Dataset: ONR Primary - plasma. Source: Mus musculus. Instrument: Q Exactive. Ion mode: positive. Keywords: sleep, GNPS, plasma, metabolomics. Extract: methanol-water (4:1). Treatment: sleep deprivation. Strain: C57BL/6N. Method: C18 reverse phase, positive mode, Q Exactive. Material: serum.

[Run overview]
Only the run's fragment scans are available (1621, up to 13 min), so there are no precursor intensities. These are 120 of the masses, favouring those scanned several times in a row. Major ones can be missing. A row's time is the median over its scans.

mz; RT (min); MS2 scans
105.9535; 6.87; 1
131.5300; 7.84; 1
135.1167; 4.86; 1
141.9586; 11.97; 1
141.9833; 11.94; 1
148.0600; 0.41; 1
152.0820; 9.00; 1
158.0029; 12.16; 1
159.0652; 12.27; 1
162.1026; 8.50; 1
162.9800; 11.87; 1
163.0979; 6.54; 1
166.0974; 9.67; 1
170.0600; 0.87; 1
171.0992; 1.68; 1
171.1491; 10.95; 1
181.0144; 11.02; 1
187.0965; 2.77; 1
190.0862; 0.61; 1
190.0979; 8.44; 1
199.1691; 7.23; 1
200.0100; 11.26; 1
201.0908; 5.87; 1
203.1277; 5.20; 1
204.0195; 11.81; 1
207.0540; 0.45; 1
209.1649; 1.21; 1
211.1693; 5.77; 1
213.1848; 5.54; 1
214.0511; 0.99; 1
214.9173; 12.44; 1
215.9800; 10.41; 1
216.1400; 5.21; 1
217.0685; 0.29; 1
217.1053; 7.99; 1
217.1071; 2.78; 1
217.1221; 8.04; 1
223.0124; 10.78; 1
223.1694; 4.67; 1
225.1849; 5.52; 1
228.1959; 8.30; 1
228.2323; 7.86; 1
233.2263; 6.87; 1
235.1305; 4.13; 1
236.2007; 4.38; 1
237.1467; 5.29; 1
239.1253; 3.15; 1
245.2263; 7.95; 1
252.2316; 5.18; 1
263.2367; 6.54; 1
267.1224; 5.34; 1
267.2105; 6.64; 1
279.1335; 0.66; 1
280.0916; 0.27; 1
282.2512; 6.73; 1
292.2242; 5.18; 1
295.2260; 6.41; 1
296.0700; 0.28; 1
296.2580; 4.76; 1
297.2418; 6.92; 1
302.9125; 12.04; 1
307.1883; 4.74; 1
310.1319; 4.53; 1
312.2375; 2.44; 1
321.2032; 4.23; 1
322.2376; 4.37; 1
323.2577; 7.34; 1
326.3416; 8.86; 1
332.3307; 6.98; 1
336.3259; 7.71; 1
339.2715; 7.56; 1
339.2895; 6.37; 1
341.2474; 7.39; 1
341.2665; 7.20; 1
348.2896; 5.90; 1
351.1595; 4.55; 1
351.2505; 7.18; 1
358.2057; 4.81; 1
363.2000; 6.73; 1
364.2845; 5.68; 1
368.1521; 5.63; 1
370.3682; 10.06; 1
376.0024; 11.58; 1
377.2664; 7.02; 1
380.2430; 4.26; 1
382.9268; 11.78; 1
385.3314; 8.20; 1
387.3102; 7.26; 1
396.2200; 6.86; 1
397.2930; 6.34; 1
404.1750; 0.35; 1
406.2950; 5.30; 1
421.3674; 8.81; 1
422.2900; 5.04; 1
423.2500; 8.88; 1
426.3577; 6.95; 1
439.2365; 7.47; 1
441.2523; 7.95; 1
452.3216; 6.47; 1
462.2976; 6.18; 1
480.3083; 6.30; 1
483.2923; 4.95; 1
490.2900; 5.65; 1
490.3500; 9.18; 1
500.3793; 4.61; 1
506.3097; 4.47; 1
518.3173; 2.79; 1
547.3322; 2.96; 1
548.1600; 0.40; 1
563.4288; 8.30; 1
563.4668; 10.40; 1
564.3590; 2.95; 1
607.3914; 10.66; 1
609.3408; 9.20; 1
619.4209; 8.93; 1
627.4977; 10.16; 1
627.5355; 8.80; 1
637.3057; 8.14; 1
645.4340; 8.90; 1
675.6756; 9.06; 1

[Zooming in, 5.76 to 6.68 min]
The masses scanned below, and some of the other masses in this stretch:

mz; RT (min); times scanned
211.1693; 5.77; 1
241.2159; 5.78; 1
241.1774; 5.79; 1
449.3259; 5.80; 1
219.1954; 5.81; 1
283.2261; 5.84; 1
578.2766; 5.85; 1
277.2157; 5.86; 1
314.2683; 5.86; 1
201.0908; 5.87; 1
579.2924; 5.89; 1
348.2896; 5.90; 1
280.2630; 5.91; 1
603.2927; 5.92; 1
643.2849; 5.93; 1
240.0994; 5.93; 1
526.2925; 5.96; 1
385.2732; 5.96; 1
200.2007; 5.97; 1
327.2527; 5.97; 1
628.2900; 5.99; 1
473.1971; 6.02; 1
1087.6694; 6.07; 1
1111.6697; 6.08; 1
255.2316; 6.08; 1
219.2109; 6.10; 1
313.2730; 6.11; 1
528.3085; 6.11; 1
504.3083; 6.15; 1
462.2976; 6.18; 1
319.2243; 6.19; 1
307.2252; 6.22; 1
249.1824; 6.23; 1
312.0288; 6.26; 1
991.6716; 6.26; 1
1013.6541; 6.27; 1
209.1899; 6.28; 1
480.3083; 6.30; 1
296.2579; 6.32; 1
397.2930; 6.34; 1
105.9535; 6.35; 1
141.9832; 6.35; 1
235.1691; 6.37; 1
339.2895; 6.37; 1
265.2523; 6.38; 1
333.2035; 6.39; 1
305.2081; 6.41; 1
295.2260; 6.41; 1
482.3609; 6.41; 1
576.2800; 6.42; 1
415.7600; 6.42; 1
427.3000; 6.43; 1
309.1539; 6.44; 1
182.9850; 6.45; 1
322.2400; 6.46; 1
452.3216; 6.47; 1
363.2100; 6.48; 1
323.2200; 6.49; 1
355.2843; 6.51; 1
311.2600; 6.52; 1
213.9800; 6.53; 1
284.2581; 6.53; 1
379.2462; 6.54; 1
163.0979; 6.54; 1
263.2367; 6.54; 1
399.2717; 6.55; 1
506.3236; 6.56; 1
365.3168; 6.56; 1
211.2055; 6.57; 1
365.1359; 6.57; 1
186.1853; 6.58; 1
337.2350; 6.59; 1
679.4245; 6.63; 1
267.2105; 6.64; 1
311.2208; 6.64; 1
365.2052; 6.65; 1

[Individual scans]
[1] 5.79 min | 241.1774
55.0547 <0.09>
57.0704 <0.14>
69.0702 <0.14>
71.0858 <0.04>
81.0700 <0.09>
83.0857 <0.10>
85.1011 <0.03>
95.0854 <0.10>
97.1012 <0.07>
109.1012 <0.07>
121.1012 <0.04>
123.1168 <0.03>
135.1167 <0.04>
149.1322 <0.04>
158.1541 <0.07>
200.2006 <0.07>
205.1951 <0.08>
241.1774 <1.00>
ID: Ion C12H26NaO3+, likely [M+Na]+ of C12H26O3; structure open. Another ion of the same compound would help confirm this. (p = 0.93).
Fragment ions: 241.1774 precursor; 149.1322 C11H17+; 135.1167 C10H15+; 123.1168 C9H15+; 121.1012 C9H13+; 109.1012 C8H13+; 97.1012 C7H13+; 95.0854 C7H11+; 85.1011 C6H13+; 83.0857 C6H11+; 81.0700 C6H9+; 71.0858 C5H11+; 69.0702 C5H9+; 57.0704 C4H9+; 55.0547 C4H7+

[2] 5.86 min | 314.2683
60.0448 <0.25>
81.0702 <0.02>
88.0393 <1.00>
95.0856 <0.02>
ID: Ion C18H36NO3+; neutral C18H35NO3, RDBE 2; structure open.
Fragment ions: 88.0393 C3H6NO2+; 60.0448 C2H6NO+

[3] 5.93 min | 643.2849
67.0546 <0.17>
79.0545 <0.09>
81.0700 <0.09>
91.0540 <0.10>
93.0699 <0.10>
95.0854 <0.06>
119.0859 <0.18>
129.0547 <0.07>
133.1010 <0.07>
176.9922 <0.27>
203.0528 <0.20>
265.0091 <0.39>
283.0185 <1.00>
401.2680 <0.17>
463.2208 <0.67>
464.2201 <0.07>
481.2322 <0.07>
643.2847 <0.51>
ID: [M+Na]+ of LPI 20:4, C29H49O12P. (p = 0.91).
Fragment ions: 643.2847 precursor; 481.2322 C23H39NaO7P+; 463.2208 C23H37NaO6P+; 283.0185 C6H13NaO9P+; 265.0091 C6H11NaO8P+; 203.0528 C6H12NaO6+; 176.9922 C3H7NaO5P+; 133.1010 C10H13+; 129.0547 C6H9O3+; 119.0859 C9H11+; 95.0854 C7H11+; 93.0699 C7H9+; 91.0540 C7H7+; 81.0700 C6H9+; 79.0545 C6H7+; 67.0546 C5H7+

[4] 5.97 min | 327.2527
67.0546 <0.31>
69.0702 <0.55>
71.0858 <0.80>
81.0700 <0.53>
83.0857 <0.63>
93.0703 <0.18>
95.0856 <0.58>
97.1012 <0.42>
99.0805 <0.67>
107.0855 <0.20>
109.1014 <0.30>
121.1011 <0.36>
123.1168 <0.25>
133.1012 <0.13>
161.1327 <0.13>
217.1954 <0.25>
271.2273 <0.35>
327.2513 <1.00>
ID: Level 3: related to MG 16:1, with -H2 (-2.0157 Da). So [M+H]+ of C19H34O4. The scaffold is a hypothesis.
Fragment ions: 327.2513 precursor; 217.1954 C16H25+; 161.1327 C12H17+; 133.1012 C10H13+; 123.1168 C9H15+; 121.1011 C9H13+; 109.1014 C8H13+; 107.0855 C8H11+; 97.1012 C7H13+; 95.0856 C7H11+; 93.0703 C7H9+; 83.0857 C6H11+; 81.0700 C6H9+; 71.0858 C5H11+; 69.0702 C5H9+; 67.0546 C5H7+

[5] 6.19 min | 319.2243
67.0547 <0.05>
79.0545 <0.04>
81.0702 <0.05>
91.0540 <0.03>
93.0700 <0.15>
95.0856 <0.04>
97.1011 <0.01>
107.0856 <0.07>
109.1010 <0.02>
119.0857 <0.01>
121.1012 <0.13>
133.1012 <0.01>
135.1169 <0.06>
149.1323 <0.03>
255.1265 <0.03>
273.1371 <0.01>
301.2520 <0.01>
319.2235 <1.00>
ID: Composition C18H32NaO3+; not identified further. Another ion of the same compound would help confirm this. (p = 0.96).
Fragment ions: 319.2235 precursor; 149.1323 C11H17+; 135.1169 C10H15+; 133.1012 C10H13+; 121.1012 C9H13+; 119.0857 C9H11+; 109.1010 C8H13+; 107.0856 C8H11+; 97.1011 C7H13+; 95.0856 C7H11+; 93.0700 C7H9+; 91.0540 C7H7+; 81.0702 C6H9+; 79.0545 C6H7+; 67.0547 C5H7+

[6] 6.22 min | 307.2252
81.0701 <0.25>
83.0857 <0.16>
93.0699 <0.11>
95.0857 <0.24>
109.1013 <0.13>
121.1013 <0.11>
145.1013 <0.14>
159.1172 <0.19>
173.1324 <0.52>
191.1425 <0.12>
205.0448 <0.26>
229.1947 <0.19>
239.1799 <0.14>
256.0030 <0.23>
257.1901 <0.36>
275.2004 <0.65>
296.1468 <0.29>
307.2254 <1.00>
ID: Composition C19H31O3+; not identified further. (p = 1.00).
Fragment ions: 307.2254 precursor; 275.2004 C18H27O2+ (CH4O lost); 257.1901 C18H25O+; 239.1799 C18H23+; 229.1947 C17H25+ (C2H6O3 lost); 191.1425 C13H19O+; 173.1324 C13H17+; 159.1172 C12H15+; 145.1013 C11H13+; 121.1013 C9H13+; 109.1013 C8H13+; 95.0857 C7H11+; 93.0699 C7H9+; 83.0857 C6H11+; 81.0701 C6H9+
Structure candidates for C19H30O3 [M+H]+, most likely first: CCC=CCC1=C(CCCCCCCC(=O)OC)CCC1=O (in silico) 0.08; CCCCC=CC1=C(CCCCCCC(=O)OC)C(=O)CC1 0.05; CCCC=CC1=C(CCCCCCCC(=O)OC)C(=O)CC1 0.05; other 0.82

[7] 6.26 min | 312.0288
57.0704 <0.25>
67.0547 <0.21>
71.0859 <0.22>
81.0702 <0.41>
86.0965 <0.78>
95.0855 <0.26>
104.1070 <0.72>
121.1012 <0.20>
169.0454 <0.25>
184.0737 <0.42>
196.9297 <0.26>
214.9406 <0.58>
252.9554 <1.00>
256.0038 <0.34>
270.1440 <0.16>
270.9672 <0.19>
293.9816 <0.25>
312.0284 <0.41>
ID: Mass differences fit C3H9N to 252.9554. By mass alone: 104.1070 C5H14NO+, 95.0855 C7H11+, 86.0965 C5H12N+, 81.0702 C6H9+, 71.0859 C5H11+, 67.0547 C5H7+, 57.0704 C4H9+. Often a marker: 104.1070 (choline); isomers are possible. No confident formula. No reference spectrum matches.

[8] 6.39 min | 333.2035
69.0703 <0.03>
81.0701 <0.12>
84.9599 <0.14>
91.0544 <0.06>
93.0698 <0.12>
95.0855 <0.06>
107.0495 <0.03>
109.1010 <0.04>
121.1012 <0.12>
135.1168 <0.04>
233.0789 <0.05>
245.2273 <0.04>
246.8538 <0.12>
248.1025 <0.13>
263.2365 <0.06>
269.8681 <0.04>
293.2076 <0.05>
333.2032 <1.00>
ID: Composition C18H30NaO4+; not identified further. Another ion of the same compound would help confirm this. (p = 0.97).
Fragment ions: 333.2032 precursor; 248.1025 C12H17NaO4+•; 233.0789 C11H14NaO4+; 135.1168 C10H15+; 121.1012 C9H13+; 109.1010 C8H13+; 107.0495 C7H7O+; 95.0855 C7H11+; 93.0698 C7H9+; 91.0544 C7H7+; 81.0701 C6H9+; 69.0703 C5H9+

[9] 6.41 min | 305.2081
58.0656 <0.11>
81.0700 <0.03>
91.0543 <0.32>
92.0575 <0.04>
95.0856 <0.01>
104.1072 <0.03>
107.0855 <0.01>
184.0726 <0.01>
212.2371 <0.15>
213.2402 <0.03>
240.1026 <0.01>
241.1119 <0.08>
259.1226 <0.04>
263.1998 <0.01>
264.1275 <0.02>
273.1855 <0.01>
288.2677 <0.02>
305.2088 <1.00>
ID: Composition C17H30NaO3+; not identified further. Another ion of the same compound would help confirm this.

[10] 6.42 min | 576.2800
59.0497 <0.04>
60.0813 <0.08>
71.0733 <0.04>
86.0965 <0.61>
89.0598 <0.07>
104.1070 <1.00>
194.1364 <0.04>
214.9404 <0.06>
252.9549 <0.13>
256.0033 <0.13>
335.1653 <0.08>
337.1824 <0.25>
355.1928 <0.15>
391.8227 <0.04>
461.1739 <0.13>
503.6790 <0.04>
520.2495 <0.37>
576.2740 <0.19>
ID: By mass alone: 104.1070 C5H14NO+, 89.0598 C4H9O2+, 86.0965 C5H12N+, 60.0813 C3H10N+. Often a marker: 104.1070 (choline), 86.0965 (leucine or isoleucine immonium); isomers are possible. No confident formula. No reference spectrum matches.

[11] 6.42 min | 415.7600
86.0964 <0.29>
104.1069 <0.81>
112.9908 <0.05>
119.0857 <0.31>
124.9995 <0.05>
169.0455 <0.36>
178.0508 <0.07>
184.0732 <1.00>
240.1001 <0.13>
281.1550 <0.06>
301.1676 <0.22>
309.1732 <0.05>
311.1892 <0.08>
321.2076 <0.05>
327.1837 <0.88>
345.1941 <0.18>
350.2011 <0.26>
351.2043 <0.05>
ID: By mass alone: 119.0857 C9H11+, 104.1069 C5H14NO+, 86.0964 C5H12N+. Often a marker: 104.1069 (choline); isomers are possible. No confident formula. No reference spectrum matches.

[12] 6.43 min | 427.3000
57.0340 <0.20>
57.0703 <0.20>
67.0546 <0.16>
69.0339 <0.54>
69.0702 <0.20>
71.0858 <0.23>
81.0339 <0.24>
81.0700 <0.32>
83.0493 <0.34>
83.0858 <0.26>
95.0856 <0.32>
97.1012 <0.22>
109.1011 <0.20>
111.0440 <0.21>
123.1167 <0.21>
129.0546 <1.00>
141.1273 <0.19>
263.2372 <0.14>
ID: By mass alone: 141.1273 C9H17O+, 129.0546 C6H9O3+, 123.1167 C9H15+, 111.0440 C6H7O2+, 109.1011 C8H13+, 97.1012 C7H13+, 95.0856 C7H11+, 83.0858 C6H11+, 83.0493 C5H7O+, 81.0700 C6H9+, 81.0339 C5H5O+, 71.0858 C5H11+, 69.0702 C5H9+, 69.0339 C4H5O+, 67.0546 C5H7+, 57.0703 C4H9+, 57.0340 C3H5O+. No confident formula. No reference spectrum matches.

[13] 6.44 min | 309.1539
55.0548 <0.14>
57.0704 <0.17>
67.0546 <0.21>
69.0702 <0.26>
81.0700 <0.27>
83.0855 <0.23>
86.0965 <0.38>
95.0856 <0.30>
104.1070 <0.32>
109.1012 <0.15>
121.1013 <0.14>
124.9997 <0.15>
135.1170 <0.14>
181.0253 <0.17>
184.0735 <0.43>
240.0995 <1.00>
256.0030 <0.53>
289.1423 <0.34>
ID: By mass alone: 135.1170 C10H15+, 121.1013 C9H13+, 109.1012 C8H13+, 104.1070 C5H14NO+, 95.0856 C7H11+, 86.0965 C5H12N+, 83.0855 C6H11+, 81.0700 C6H9+, 69.0702 C5H9+, 67.0546 C5H7+, 57.0704 C4H9+, 55.0548 C4H7+. Often a marker: 104.1070 (choline); isomers are possible. No confident formula. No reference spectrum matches.

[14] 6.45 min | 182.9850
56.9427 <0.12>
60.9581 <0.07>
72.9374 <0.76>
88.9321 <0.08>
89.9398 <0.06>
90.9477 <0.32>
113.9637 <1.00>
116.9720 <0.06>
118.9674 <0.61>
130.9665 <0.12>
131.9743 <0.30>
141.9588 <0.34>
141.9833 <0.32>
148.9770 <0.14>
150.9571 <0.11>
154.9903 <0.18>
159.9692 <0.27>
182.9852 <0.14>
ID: Reads as inorganic or metal-containing ion. (p = 0.80)

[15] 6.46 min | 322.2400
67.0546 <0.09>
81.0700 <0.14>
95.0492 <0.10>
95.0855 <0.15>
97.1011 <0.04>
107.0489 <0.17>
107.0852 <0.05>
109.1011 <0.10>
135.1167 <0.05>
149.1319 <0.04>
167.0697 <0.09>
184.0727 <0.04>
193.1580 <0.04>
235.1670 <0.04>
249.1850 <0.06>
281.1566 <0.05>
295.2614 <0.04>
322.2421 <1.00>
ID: By mass alone: 109.1011 C8H13+, 107.0852 C8H11+, 107.0489 C7H7O+, 97.1011 C7H13+, 95.0855 C7H11+, 95.0492 C6H7O+, 81.0700 C6H9+, 67.0546 C5H7+. No confident formula. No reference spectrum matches.

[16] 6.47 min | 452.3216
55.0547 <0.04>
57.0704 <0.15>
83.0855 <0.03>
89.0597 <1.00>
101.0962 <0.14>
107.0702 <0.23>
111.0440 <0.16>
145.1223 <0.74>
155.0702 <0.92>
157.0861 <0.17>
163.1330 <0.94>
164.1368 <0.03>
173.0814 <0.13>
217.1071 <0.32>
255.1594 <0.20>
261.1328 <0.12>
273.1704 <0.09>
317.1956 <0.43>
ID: Likely Bis[2-(2-butoxyethoxy)ethyl] hexandioate, CCCCOCCOCCOC(=O)CCCCC(=O)OCCOCCOCCCC (C22H42O8, [M+NH4]+). (p = 0.71).
Fragment ions: 217.1071 C10H17O5+; 173.0814 C8H13O4+; 163.1330 C8H19O3+; 157.0861 C8H13O3+; 155.0702 C8H11O3+; 145.1223 C8H17O2+; 111.0440 C6H7O2+; 107.0702 C4H11O3+; 101.0962 C6H13O+; 89.0597 C4H9O2+; 57.0704 C4H9+; 55.0547 C4H7+
Structure candidates for C22H42O8 [M+NH4]+, most likely first: Bis[2-(2-butoxyethoxy)ethyl] hexandioate, CCCCOCCOCCOC(=O)CCCCC(=O)OCCOCCOCCCC 0.71; bis[2-(2-butoxyethoxy)ethyl] 2-propylpropanedioate, CCCCOCCOCCOC(=O)C(CCC)C(=O)OCCOCCOCCCC 0.03; other 0.26

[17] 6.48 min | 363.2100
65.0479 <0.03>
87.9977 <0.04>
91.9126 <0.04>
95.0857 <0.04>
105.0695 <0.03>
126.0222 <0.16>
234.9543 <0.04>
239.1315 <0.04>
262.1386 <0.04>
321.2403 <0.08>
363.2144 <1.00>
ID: By mass alone: 105.0695 C8H9+, 95.0857 C7H11+. No confident formula. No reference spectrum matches.

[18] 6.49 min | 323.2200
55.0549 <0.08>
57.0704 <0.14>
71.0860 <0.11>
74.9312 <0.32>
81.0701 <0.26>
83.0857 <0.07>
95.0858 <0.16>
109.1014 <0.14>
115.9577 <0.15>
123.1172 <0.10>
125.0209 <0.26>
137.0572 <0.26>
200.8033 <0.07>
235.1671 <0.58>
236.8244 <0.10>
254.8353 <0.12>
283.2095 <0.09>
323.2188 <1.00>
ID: Tentative composition C17H32NaO4+. A better scan would help confirm this. (p = 0.68).
Fragment ions: 323.2188 precursor; 235.1671 C13H24NaO2+ (C4H8O2 lost); 137.0572 C6H10NaO2+; 125.0209 C4H6NaO3+; 123.1172 C9H15+; 109.1014 C8H13+; 95.0858 C7H11+; 83.0857 C6H11+; 81.0701 C6H9+; 71.0860 C5H11+; 57.0704 C4H9+; 55.0549 C4H7+

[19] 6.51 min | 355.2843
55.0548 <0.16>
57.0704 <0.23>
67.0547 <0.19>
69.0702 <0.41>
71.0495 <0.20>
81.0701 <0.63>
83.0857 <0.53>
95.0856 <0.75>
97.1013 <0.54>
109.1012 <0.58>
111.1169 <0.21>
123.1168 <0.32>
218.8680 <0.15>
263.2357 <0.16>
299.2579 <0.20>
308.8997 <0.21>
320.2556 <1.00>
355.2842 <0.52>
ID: Composition C21H39O4+; not identified further. (p = 1.00).
Fragment ions: 355.2842 precursor; 299.2579 C18H35O3+ (C3H4O lost); 123.1168 C9H15+; 111.1169 C8H15+; 109.1012 C8H13+; 97.1013 C7H13+; 95.0856 C7H11+; 83.0857 C6H11+; 81.0701 C6H9+; 71.0495 C4H7O+; 69.0702 C5H9+; 67.0547 C5H7+; 57.0704 C4H9+; 55.0548 C4H7+

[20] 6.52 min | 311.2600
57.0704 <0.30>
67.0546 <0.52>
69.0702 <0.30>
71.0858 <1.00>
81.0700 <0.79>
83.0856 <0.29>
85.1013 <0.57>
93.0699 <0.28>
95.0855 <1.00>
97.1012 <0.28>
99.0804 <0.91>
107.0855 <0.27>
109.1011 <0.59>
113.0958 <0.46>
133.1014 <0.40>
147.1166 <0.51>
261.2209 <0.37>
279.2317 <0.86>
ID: By mass alone: 109.1011 C8H13+, 107.0855 C8H11+, 99.0804 C6H11O+, 97.1012 C7H13+, 95.0855 C7H11+, 93.0699 C7H9+, 85.1013 C6H13+, 83.0856 C6H11+, 81.0700 C6H9+, 71.0858 C5H11+, 69.0702 C5H9+, 67.0546 C5H7+, 57.0704 C4H9+. No confident formula. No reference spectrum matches.

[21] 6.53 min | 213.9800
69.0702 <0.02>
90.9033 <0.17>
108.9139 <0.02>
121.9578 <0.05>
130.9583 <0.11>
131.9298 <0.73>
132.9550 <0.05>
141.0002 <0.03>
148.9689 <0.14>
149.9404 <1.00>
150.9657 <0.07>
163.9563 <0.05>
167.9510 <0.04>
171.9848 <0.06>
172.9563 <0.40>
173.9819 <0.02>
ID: Reads as inorganic or metal-containing ion. (p = 0.80)

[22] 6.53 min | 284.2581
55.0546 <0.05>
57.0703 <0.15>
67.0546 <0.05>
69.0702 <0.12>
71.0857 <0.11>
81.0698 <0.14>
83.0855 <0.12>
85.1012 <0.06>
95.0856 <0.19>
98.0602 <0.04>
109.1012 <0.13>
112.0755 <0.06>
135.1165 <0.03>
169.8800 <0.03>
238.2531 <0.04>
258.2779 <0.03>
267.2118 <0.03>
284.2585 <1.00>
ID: Tentative composition C17H34NO2+. (p = 0.82).
Fragment ions: 284.2585 precursor; 238.2531 C16H32N+ (CH2O2 lost); 135.1165 C10H15+; 112.0755 C6H10NO+; 109.1012 C8H13+; 98.0602 C5H8NO+; 95.0856 C7H11+; 85.1012 C6H13+; 83.0855 C6H11+; 81.0698 C6H9+; 71.0857 C5H11+; 69.0702 C5H9+; 67.0546 C5H7+; 57.0703 C4H9+; 55.0546 C4H7+

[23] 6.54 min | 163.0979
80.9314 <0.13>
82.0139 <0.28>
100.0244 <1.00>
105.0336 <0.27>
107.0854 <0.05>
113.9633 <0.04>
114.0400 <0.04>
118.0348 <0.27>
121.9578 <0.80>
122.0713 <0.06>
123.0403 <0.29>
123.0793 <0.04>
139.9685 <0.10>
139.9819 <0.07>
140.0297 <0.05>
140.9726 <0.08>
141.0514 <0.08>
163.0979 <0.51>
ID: Tentative composition C8H11N4+. This spectrum alone may not be enough to confirm it. Some main peaks are unassigned, so the spectrum may be mixed.

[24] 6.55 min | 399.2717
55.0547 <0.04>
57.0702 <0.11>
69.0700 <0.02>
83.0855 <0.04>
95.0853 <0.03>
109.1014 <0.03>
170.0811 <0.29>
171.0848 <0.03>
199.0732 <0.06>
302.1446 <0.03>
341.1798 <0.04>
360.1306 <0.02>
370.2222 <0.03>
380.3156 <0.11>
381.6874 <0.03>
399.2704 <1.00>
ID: By mass alone: 170.0811 C8H12NO3+, 109.1014 C8H13+, 95.0853 C7H11+, 83.0855 C6H11+, 69.0700 C5H9+, 57.0702 C4H9+, 55.0547 C4H7+. No confident formula. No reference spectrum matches.

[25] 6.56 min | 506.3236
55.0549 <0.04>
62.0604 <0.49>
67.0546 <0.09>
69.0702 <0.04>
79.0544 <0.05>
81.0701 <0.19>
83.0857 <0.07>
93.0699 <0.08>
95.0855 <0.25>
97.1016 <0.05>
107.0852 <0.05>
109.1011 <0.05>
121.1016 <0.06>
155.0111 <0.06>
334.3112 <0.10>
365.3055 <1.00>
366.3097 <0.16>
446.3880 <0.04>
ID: Fragments are those of a lysophosphatidylethanolamine. Mass fits LPE 20:2, C25H48NO7P, as [M+H]+.
Fragment ions: 365.3055 C23H41O3+; 334.3112 C22H40NO+; 155.0111 C3H8O5P+; 121.1016 C9H13+; 109.1011 C8H13+; 107.0852 C8H11+; 97.1016 C7H13+; 95.0855 C7H11+; 93.0699 C7H9+; 83.0857 C6H11+; 81.0701 C6H9+; 79.0544 C6H7+; 69.0702 C5H9+; 67.0546 C5H7+; 62.0604 C2H8NO+; 55.0549 C4H7+

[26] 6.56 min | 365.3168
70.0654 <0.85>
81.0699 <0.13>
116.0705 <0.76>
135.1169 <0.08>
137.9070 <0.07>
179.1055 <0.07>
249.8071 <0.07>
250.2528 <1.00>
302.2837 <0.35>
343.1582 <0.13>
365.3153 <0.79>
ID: Ranked ion formulas (unconfirmed): C22H41N2O2+, score 0.69. The first would be C22H40N2O2 as [M+H]+. Under C22H41N2O2+: assigned product ions: 302.2837 C21H36N+, 250.2528 C17H32N+, 135.1169 C10H15+, 116.0705 C5H10NO2+, 81.0699 C6H9+, 70.0654 C4H8N+. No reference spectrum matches.

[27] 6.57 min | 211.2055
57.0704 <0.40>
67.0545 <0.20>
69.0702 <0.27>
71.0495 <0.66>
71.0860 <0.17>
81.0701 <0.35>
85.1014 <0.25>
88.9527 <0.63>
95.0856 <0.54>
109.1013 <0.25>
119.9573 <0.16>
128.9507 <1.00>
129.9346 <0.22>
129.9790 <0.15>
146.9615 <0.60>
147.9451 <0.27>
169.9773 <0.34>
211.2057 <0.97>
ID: Composition C14H27O+; not identified further. A better scan would help confirm this.

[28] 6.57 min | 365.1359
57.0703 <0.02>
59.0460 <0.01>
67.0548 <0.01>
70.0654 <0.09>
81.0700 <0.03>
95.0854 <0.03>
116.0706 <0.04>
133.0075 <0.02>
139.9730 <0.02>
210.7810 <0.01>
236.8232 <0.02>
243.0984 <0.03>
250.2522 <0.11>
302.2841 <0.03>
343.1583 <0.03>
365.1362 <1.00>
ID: By mass alone: 116.0706 C5H10NO2+, 95.0854 C7H11+, 81.0700 C6H9+, 70.0654 C4H8N+, 67.0548 C5H7+, 57.0703 C4H9+. Often a marker: 70.0654 (proline immonium); isomers are possible. No confident formula. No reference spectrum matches.

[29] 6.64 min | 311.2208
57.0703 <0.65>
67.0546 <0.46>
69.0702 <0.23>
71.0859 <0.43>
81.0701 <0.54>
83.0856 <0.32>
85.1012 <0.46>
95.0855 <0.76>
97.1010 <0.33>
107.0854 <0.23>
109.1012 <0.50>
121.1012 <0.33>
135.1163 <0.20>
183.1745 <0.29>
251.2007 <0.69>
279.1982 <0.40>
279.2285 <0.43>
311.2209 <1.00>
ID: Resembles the [M+H]+ spectrum of FA 18:2;O (m/z 297.2424); the precursor differs by +O -H2. Formula C18H30O4, [M+H]+. The link is tentative.
Fragment ions: 311.2209 precursor; 135.1163 C10H15+; 121.1012 C9H13+; 109.1012 C8H13+; 107.0854 C8H11+; 97.1010 C7H13+; 95.0855 C7H11+; 85.1012 C6H13+; 83.0856 C6H11+; 81.0701 C6H9+; 71.0859 C5H11+; 69.0702 C5H9+; 67.0546 C5H7+; 57.0703 C4H9+

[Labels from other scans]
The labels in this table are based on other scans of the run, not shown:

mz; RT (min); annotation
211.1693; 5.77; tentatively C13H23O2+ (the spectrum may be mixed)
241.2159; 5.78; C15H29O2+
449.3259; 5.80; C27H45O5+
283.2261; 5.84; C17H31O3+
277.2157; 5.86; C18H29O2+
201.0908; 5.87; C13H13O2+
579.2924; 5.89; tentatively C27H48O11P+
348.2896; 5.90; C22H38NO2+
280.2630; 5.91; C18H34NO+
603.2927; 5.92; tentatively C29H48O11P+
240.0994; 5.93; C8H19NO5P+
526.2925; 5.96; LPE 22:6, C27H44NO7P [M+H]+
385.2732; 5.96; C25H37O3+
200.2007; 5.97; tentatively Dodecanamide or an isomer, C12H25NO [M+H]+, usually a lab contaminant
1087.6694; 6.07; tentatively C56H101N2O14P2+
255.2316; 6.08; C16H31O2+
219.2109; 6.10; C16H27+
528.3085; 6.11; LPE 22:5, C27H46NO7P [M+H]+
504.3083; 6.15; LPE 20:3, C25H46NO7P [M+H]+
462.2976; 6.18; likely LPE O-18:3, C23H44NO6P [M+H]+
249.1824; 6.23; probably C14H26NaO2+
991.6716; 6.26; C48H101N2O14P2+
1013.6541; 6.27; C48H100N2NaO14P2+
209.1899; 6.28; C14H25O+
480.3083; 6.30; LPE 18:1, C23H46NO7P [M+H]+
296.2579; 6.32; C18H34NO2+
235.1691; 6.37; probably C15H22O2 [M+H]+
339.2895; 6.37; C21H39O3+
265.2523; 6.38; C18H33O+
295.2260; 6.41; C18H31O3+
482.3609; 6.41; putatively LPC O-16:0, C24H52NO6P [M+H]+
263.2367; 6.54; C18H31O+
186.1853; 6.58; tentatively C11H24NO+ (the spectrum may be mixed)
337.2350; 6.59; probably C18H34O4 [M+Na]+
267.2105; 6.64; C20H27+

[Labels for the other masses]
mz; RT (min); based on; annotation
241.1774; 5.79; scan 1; probably C12H26O3 [M+Na]+
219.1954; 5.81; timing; probably [M+H]+ of the molecule that gives 241.1774 (C12H26O3)
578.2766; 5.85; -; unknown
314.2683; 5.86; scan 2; C18H36NO3+
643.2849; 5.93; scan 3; LPI 20:4, C29H49O12P [M+Na]+
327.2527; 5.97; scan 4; probably C19H34O4 [M+H]+
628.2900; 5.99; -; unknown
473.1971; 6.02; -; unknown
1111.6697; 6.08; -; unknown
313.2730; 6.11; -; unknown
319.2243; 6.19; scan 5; probably C18H32NaO3+
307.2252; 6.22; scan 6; C19H31O3+
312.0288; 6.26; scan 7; unknown
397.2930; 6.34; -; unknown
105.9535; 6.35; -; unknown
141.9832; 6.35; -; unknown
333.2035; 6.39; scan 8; probably C18H30NaO4+
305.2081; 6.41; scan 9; probably C17H30NaO3+
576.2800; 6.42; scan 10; unknown
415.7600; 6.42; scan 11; unknown
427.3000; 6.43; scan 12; unknown
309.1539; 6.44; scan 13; unknown
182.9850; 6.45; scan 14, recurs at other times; probably an inorganic or metal-containing ion (perhaps background, or a peak's tail)
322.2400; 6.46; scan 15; unknown
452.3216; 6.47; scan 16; likely Bis[2-(2-butoxyethoxy)ethyl] hexandioate, C22H42O8 [M+NH4]+, usually a lab contaminant
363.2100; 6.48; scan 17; unknown
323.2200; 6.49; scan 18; tentatively C17H32NaO4+
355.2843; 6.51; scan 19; C21H39O4+
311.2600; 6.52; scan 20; unknown
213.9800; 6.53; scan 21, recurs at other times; probably an inorganic or metal-containing ion (perhaps background, or a peak's tail)
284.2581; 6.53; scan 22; tentatively C17H34NO2+
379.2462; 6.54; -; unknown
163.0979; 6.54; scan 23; tentatively C8H11N4+ (the spectrum may be mixed)
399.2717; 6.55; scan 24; unknown
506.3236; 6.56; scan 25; LPE 20:2, C25H48NO7P [M+H]+
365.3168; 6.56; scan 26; unknown
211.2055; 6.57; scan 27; probably C14H27O+
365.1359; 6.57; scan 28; unknown
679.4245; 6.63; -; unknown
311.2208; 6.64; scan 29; probably C18H30O4 [M+H]+
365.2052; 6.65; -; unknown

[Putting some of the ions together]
- At 5.79 min, 2 masses probably come from one molecule, C12H26O3: 241.1774 [M+Na]+ and 219.1954 [M+H]+.